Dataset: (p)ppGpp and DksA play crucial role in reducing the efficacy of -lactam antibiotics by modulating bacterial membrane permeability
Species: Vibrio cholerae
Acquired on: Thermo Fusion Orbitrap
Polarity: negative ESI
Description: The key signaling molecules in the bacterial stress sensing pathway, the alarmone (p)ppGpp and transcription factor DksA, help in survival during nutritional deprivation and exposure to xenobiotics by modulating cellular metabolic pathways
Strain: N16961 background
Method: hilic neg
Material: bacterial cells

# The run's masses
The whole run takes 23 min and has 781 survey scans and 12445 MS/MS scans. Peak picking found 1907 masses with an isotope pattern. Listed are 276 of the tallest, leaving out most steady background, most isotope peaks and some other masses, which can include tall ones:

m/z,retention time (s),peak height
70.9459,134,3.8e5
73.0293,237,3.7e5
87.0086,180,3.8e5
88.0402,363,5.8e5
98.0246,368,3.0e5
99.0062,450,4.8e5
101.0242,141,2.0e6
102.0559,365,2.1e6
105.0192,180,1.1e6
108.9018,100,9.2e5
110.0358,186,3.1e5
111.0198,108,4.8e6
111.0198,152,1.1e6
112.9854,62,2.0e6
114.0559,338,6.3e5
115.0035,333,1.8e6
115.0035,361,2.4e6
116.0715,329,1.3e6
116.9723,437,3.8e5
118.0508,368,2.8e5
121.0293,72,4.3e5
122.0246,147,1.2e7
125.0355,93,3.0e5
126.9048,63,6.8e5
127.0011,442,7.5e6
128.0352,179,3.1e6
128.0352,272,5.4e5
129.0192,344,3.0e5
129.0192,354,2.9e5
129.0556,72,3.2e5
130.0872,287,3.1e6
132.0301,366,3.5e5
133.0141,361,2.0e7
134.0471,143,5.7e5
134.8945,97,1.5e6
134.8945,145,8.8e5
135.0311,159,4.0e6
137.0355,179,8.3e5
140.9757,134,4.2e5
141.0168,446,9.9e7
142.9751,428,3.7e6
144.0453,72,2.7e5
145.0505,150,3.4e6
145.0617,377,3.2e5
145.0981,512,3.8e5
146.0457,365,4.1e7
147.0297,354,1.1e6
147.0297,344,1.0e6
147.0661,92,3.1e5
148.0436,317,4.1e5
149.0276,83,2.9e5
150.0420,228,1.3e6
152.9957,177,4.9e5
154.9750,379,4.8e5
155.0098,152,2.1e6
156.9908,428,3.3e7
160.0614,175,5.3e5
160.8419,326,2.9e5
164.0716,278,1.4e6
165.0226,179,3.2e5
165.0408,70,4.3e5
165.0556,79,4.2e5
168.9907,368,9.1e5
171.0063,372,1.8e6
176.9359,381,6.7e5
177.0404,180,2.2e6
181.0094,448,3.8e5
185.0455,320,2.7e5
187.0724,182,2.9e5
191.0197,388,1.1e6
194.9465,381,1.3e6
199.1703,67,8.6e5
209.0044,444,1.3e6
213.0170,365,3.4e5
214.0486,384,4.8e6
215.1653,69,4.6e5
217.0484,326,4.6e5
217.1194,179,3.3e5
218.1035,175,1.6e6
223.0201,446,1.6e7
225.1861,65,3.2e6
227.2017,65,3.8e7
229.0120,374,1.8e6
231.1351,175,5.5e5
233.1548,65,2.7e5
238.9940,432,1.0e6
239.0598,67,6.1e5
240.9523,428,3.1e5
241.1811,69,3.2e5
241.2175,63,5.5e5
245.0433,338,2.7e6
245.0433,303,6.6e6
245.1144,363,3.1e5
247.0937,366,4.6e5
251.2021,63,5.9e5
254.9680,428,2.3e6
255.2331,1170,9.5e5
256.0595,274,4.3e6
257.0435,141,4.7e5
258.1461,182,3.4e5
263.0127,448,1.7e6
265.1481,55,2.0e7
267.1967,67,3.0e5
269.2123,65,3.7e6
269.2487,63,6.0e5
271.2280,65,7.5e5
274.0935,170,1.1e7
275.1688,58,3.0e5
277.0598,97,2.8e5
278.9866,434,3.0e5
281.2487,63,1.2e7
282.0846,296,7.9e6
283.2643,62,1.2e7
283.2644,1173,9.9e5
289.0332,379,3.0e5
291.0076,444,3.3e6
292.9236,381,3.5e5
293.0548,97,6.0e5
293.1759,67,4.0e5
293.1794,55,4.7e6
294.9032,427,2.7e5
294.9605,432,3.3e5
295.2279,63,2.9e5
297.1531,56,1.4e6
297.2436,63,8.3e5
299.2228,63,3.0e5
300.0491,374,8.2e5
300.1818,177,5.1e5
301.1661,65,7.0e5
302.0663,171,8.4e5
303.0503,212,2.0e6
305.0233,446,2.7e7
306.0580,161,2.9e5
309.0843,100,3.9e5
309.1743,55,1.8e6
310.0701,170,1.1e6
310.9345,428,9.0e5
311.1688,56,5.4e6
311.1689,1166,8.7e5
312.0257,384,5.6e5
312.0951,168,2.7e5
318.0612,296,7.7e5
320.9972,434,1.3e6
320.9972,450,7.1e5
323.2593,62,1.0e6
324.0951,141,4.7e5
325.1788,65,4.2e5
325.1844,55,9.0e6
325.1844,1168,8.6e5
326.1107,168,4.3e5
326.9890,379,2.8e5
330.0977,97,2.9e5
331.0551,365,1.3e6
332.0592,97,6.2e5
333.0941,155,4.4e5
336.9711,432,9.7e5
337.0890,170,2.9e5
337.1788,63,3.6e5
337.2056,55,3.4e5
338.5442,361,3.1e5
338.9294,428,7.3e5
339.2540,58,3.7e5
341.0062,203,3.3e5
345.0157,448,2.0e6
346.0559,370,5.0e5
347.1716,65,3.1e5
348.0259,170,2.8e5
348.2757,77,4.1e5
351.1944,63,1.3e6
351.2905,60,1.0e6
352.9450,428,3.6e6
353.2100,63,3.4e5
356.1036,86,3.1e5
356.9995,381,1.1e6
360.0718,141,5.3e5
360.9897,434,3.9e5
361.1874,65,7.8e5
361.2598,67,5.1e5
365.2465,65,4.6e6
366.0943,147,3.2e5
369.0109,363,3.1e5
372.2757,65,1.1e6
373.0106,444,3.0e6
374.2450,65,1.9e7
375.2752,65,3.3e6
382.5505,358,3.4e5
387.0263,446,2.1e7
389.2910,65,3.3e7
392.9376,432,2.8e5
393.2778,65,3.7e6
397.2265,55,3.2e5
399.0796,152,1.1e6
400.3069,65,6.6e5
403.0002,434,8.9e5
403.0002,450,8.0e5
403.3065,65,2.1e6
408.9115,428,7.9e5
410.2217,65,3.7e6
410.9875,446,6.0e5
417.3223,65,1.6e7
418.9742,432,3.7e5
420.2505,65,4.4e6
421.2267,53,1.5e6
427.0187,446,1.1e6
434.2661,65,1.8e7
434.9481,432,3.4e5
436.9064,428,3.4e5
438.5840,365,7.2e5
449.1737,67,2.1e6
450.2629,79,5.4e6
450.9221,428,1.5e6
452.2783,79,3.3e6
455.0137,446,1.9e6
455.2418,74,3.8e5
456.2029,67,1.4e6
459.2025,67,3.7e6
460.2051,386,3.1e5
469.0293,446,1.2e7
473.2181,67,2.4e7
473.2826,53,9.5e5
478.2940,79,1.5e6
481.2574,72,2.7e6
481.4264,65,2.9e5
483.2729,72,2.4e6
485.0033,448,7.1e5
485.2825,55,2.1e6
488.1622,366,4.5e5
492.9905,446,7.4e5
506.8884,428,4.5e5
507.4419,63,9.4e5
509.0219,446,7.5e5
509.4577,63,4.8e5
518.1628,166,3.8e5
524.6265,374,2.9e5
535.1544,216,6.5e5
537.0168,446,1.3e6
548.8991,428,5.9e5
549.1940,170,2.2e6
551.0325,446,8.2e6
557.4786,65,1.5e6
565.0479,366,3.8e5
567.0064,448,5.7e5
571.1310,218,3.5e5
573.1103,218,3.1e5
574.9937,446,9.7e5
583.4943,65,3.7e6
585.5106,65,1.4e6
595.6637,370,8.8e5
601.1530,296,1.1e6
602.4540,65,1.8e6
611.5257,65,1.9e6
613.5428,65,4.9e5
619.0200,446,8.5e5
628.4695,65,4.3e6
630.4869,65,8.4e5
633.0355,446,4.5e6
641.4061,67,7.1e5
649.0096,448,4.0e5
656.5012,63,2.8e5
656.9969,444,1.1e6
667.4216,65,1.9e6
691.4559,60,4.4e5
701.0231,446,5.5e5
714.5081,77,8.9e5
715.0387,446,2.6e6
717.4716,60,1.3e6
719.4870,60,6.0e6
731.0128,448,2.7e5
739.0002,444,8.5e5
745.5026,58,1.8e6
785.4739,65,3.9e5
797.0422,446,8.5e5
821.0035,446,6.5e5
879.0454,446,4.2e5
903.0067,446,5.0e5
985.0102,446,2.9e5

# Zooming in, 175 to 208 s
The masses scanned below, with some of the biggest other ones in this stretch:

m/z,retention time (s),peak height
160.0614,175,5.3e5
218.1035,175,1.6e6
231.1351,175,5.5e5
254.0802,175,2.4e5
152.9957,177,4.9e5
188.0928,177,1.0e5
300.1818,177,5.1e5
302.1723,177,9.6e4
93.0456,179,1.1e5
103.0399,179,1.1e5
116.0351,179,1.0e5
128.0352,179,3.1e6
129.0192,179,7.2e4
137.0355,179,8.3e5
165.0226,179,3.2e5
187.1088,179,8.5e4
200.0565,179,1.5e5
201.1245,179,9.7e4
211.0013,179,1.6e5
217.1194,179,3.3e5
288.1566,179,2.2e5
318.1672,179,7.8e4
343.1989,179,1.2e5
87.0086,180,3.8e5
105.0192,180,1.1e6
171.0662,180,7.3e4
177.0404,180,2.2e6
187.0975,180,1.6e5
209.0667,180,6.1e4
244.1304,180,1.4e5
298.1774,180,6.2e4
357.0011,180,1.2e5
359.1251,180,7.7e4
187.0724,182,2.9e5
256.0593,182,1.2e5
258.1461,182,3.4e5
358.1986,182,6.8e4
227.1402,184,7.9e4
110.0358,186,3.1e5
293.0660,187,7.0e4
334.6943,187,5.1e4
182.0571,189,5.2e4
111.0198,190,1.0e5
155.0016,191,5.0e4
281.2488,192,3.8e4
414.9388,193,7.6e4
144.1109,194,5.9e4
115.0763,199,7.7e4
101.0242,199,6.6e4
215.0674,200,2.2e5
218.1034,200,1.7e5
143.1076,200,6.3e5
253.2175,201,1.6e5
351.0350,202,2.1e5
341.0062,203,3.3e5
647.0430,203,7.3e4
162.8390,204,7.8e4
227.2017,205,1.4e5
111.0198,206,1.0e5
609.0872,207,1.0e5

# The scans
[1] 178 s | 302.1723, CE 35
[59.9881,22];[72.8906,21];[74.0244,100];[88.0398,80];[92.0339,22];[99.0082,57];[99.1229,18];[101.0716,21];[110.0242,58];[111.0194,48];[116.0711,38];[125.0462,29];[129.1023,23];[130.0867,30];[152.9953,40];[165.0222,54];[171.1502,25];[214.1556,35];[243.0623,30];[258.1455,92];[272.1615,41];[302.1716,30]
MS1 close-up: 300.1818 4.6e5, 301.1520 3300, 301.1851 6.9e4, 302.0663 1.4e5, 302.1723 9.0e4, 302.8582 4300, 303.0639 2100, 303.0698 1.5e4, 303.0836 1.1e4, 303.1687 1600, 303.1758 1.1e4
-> Best ion formula, uncertain: C13H24N3O5-. The spectrum may be mixed.
Possible structures for C13H25N3O5 [M-H]- (probability):
  Leu-Thr-Ala, CC(C)CC(N)C(=O)NC(C(=O)NC(C)C(=O)O)C(C)O 0.14
  Ile-Thr-Ala, CCC(C)C(N)C(=O)NC(C(=O)NC(C)C(=O)O)C(C)O 0.08
  Ala-Thr-Leu, CC(C)CC(NC(=O)C(NC(=O)C(C)N)C(C)O)C(=O)O 0.05
  Thr-Ile-Ala, CCC(C)C(NC(=O)C(N)C(C)O)C(=O)NC(C)C(=O)O 0.04
  Thr-Ala-Leu, CC(C)CC(NC(=O)C(C)NC(=O)C(N)C(C)O)C(=O)O 0.03
  not listed 0.66
Assigned peaks:
  302.1716 C13H24N3O5- (precursor)
  272.1615 C12H22N3O4- loss of CH2O
  258.1455 C11H20N3O4- loss of C2H4O
  214.1556 C10H20N3O2- loss of C3H4O3
  171.1502 C9H19N2O-
  130.0867 C6H12NO2-
  129.1023 C6H13N2O-
  116.0711 C5H10NO2-
  111.0194 C4H3N2O2-
  110.0242 C5H4NO2-
  101.0716 C4H9N2O-
  99.0082 C4H3O3-
  88.0398 C3H6NO2-
  74.0244 C2H4NO2-

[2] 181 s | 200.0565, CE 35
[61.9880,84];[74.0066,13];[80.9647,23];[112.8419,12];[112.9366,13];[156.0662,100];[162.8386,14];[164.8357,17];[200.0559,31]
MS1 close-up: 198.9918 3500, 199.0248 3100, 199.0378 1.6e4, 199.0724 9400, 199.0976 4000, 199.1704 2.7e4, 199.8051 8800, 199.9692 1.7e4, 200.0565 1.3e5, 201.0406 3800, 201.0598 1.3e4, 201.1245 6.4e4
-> Best ion formula, uncertain: C8H10NO5-.
Assigned peaks:
  200.0559 C8H10NO5- (precursor)
  156.0662 C7H10NO3- loss of CO2

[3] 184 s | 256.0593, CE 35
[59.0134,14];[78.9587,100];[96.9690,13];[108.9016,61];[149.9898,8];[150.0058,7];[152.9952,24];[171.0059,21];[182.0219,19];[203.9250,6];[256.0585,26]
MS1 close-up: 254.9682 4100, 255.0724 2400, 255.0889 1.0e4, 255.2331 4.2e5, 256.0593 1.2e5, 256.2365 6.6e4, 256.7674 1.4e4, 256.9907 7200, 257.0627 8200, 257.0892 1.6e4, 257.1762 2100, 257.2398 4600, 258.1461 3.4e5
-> Best ion formula, uncertain: C7H15NO7P-.
Assigned peaks:
  256.0585 C7H15NO7P- (precursor)
  182.0219 C4H9NO5P- loss of C3H6O2
  171.0059 C3H8O6P- loss of C4H7NO
  152.9952 C3H6O5P-
  96.9690 H2O4P-
  78.9587 O3P-
  59.0134 C2H3O2-

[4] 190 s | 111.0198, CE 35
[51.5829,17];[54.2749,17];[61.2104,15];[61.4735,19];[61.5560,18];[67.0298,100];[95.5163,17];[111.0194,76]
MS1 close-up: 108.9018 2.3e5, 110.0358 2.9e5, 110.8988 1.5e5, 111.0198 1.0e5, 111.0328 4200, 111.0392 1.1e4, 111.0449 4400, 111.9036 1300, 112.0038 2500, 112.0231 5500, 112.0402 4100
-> The ion is C4H3N2O2-. This scan alone may not settle the call. The spectrum may be mixed.

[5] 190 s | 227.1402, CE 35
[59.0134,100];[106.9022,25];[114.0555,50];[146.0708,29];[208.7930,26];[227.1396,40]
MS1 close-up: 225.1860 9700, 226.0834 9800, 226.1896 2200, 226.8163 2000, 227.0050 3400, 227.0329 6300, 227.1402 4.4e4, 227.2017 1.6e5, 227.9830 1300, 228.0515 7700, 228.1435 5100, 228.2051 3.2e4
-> Likely formula C11H20N2O3 ([M-H]-, ion C11H19N2O3-). The spectrum may be mixed.
Possible structures for C11H20N2O3 [M-H]- (probability):
  CC1(O)CC2(C)N(O)C3CCCCC3N2O1 0.06
  Leucylproline, CC(C)CC(N)C(=O)N1CCCC1C(=O)O 0.04
  H-Ile-Pro-OH, CCC(C)C(N)C(=O)N1CCCC1C(=O)O 0.03
  not listed 0.87
Assigned peaks:
  227.1396 C11H19N2O3- (precursor)
  114.0555 C5H8NO2-
  59.0134 C2H3O2-

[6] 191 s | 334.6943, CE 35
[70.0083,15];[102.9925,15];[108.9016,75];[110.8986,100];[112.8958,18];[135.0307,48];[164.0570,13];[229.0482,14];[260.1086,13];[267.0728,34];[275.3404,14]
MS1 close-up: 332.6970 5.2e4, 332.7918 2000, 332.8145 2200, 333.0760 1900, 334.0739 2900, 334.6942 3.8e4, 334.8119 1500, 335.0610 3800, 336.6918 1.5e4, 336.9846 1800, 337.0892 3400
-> Likely inorganic or metal-containing ion.

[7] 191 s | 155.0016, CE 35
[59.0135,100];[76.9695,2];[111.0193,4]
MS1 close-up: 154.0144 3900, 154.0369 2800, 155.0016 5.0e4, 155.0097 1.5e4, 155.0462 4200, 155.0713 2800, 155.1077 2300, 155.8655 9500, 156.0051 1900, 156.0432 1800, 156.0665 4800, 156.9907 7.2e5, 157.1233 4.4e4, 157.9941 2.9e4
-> Best ion formula, uncertain: C3H7O5S-. The call may need more than this one scan.
Possible structures for C3H8O5S [M-H]- (probability):
  LLQ, O=S(=O)(O)CC(O)CO 0.45
  2,2-dihydroxypropane-1-sulfonic acid, CC(O)(O)CS(=O)(=O)O 0.03
  not listed 0.52
Assigned peaks:
  59.0135 C2H3O2- loss of CH4O3S

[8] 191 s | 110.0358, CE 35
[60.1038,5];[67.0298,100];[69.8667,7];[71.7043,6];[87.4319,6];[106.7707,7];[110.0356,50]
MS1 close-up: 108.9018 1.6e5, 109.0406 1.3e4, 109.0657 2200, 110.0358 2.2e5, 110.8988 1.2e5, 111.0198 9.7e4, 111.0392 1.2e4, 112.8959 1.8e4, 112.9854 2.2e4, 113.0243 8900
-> Likely formula C4H5N3O ([M-H]-, ion C4H4N3O-). This scan alone may not settle the call.
Assigned peaks:
  110.0356 C4H4N3O- (precursor)
  67.0298 C3H3N2- loss of HNCO

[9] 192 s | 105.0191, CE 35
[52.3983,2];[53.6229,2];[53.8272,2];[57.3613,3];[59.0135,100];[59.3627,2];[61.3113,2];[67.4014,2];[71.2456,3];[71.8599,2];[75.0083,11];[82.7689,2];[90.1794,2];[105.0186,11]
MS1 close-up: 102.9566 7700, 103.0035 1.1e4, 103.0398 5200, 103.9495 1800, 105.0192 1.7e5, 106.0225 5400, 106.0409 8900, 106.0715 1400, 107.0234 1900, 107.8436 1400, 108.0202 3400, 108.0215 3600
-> The ion is C3H5O4-.
Assigned peaks:
  105.0186 C3H5O4- (precursor)
  75.0083 C2H3O3- loss of CH2O
  59.0135 C2H3O2- loss of CH2O2

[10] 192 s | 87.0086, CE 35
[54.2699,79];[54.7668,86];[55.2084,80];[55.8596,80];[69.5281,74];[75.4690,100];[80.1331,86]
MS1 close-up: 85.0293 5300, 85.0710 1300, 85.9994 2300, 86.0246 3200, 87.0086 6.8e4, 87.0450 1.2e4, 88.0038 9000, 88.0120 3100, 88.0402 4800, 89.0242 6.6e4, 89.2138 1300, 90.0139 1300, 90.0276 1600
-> Best ion formula, uncertain: C3H3O3-. Another ion of the same compound would help confirm this. Much of the strong signal is not assigned to this ion.

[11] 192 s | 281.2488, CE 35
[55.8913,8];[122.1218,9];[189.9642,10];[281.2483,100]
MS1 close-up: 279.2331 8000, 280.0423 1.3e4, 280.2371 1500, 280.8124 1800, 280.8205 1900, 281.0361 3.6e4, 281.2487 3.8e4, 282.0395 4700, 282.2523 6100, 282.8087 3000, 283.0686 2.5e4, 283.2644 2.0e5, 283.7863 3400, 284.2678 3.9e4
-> Best ion formula, uncertain: C18H33O2-. The spectrum may be mixed.

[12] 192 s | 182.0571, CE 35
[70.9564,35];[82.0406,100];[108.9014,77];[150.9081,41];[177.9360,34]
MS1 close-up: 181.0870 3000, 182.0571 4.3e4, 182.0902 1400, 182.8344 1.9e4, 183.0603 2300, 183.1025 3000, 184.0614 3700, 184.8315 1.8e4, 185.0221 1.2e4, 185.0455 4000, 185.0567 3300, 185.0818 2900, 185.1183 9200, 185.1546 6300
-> Likely formula C7H9N3O3 ([M-H]-, ion C7H8N3O3-). Much of the strong signal is not assigned to this ion.

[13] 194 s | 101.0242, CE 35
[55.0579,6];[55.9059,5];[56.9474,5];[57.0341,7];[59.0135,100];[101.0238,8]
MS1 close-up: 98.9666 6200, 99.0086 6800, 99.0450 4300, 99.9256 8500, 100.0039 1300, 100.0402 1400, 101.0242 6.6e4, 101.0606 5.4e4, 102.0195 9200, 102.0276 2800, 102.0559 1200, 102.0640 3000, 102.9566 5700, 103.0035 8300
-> Likely formula C4H6O3 ([M-H]-, ion C4H5O3-).
Possible structures for C4H6O3 [M-H]- (probability):
  Acetic anhydride, CC(=O)OC(C)=O 0.25
  not listed 0.75
Assigned peaks:
  101.0238 C4H5O3- (precursor)
  59.0135 C2H3O2- loss of C2H2O
  57.0341 C3H5O- loss of CO2

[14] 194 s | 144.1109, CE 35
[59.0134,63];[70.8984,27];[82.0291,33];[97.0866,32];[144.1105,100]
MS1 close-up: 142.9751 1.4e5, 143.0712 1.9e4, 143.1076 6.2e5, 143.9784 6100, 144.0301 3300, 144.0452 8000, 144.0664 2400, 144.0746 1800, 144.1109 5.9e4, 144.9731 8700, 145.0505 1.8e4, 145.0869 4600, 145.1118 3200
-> The ion is C8H15O2-. The selected precursor is its M+1 isotope peak.

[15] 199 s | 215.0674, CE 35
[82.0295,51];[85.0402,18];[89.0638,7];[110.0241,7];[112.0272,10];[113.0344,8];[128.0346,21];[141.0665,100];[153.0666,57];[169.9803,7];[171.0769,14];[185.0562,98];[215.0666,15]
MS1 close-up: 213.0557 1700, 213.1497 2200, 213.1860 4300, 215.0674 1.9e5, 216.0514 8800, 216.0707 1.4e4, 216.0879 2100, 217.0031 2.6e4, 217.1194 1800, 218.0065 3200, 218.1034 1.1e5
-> [M-H]- of C8H12N2O5; a weak lead is O=C1CCC(C(=O)NC(CO)C(=O)O)N1 or something close to it.
Assigned peaks:
  215.0666 C8H11N2O5- (precursor)
  185.0562 C7H9N2O4- loss of CH2O
  171.0769 C7H11N2O3- loss of CO2
  153.0666 C7H9N2O2- loss of CH2O3
  141.0665 C6H9N2O2- loss of C2H2O3
  128.0346 C5H6NO3- loss of C3H5NO2
  113.0344 C4H5N2O2-
  110.0241 C5H4NO2-
  85.0402 C3H5N2O-
  82.0295 C4H4NO-

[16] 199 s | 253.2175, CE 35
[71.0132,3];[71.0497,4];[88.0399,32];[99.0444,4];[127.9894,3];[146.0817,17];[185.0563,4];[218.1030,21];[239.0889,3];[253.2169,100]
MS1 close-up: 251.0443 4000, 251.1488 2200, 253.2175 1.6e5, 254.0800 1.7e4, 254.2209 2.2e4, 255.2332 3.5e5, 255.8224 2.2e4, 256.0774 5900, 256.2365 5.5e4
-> The ion is C16H29O2-.

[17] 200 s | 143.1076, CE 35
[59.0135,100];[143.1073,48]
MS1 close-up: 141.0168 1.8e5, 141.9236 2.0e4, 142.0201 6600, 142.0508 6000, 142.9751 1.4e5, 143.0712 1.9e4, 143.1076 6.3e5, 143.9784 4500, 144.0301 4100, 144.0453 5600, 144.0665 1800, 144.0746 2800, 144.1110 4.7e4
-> Likely formula C8H16O2 ([M-H]-, ion C8H15O2-). This scan alone may not settle the call.
Possible structures for C8H16O2 [M-H]- (probability):
  Hexyl acetate, CCCCCCOC(C)=O 0.22
  not listed 0.78
Assigned peaks:
  143.1073 C8H15O2- (precursor)
  59.0135 C2H3O2- loss of C6H12

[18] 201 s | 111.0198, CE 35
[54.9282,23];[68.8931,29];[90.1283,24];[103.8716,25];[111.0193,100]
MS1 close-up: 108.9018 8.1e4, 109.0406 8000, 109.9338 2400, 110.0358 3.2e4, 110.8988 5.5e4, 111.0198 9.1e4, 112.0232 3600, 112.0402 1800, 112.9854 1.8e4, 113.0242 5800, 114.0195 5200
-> The ion is C4H3N2O2-. This scan alone may not settle the call. Much of the strong signal is not assigned to this ion.

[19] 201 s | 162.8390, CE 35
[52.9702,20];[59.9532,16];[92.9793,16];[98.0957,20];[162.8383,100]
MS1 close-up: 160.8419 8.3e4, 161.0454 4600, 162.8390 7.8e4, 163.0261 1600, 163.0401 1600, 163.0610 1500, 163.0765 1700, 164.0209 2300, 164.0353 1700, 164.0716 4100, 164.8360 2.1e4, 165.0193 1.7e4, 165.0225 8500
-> Likely inorganic or metal-containing ion.

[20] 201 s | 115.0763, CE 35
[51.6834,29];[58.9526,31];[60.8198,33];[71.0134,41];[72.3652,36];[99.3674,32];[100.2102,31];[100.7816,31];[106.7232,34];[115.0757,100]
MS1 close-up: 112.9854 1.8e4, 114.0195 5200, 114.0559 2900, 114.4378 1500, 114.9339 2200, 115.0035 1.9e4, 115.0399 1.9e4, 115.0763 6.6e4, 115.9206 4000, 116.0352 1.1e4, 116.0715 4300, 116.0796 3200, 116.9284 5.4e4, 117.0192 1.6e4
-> The ion is C6H11O2-. This scan alone may not settle the call. Much of the strong signal is not assigned to this ion.

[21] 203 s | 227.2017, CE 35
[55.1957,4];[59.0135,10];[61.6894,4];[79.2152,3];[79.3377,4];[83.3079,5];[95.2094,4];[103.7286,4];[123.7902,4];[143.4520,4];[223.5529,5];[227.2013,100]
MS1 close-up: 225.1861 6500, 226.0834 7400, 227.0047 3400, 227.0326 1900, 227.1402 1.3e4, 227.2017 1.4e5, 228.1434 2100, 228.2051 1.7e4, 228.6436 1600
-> The ion is C14H27O2-. This scan alone may not settle the call.

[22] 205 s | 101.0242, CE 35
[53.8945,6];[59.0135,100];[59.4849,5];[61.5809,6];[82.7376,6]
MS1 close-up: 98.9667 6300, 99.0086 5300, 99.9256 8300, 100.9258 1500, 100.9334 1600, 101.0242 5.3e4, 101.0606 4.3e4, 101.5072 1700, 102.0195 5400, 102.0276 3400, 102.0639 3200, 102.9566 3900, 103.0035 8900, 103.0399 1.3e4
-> Likely formula C4H6O3 ([M-H]-, ion C4H5O3-). This scan alone may not settle the call.
Possible structures for C4H6O3 [M-H]- (probability):
  Acetic anhydride, CC(=O)OC(C)=O 0.22
  not listed 0.78
Assigned peaks:
  59.0135 C2H3O2- loss of C2H2O

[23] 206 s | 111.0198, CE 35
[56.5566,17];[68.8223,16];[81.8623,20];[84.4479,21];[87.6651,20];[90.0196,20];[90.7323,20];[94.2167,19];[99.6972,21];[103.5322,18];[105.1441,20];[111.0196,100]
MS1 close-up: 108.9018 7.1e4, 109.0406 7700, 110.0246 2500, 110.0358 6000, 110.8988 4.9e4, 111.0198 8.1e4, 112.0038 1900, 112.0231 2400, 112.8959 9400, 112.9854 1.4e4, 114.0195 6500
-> The ion is C4H3N2O2-. This scan alone may not settle the call. Much of the strong signal is not assigned to this ion.

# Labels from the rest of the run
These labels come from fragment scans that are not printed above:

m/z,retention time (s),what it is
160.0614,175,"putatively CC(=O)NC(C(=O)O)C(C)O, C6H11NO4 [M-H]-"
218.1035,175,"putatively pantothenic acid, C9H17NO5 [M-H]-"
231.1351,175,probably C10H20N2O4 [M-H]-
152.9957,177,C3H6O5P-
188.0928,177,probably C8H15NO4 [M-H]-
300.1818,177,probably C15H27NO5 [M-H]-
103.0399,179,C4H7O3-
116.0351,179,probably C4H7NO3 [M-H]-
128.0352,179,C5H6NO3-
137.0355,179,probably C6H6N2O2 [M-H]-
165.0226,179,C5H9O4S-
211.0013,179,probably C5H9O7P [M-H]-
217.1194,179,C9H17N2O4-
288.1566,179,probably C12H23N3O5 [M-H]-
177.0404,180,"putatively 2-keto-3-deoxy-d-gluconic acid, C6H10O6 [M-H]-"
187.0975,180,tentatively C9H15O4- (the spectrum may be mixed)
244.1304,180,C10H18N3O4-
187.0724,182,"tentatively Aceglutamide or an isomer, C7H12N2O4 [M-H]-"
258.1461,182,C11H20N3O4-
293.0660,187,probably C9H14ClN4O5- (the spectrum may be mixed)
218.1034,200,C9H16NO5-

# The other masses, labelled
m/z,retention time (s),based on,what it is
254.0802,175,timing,probably [M+Cl]- of the molecule that gives 218.1035 (putatively pantothenic acid)
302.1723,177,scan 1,tentatively C13H24N3O5- (the spectrum may be mixed)
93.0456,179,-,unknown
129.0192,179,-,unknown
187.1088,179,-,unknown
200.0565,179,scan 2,tentatively C8H10NO5-
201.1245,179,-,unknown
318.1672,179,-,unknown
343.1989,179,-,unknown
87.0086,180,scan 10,tentatively C3H3O3- (the spectrum may be mixed)
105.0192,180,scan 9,C3H5O4-
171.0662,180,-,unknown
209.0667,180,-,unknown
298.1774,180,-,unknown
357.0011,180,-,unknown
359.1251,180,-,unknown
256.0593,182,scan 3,tentatively C7H15NO7P-
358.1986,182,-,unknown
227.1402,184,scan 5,probably C11H20N2O3 [M-H]- (the spectrum may be mixed)
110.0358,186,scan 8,probably C4H5N3O [M-H]-
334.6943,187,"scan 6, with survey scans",probably an isotope peak of 332.6970
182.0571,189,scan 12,probably C7H9N3O3 [M-H]- (the spectrum may be mixed)
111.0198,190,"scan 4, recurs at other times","probably C4H3N2O2- (the spectrum may be mixed) (perhaps background, or a peak's tail)"
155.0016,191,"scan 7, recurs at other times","tentatively C3H7O5S- (perhaps background, or a peak's tail)"
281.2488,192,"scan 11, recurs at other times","tentatively C18H33O2- (the spectrum may be mixed) (perhaps background, or a peak's tail)"
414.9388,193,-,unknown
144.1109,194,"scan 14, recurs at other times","perhaps an isotope peak of C8H15O2- (perhaps background, or a peak's tail)"
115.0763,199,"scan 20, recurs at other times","probably C6H11O2- (the spectrum may be mixed) (perhaps background, or a peak's tail)"
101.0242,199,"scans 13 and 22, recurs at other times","probably C4H6O3 [M-H]- (perhaps background, or a peak's tail)"
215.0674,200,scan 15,"tentatively O=C1CCC(C(=O)NC(CO)C(=O)O)N1 or an isomer, C8H12N2O5 [M-H]-"
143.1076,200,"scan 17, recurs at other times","probably C8H16O2 [M-H]- (perhaps background, or a peak's tail)"
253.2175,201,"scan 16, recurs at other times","probably C16H29O2- (perhaps background, or a peak's tail)"
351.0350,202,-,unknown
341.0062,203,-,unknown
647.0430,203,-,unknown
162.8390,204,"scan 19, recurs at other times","probably an inorganic or metal-containing ion (perhaps background, or a peak's tail)"
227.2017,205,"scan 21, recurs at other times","probably C14H27O2- (perhaps background, or a peak's tail)"
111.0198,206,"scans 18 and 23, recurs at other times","probably C4H3N2O2- (the spectrum may be mixed) (perhaps background, or a peak's tail)"
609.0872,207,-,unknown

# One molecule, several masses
- At 175 s, 2 masses probably come from one molecule, putatively pantothenic acid (C9H17NO5): 218.1035 [M-H]- and 254.0802 [M+Cl]-.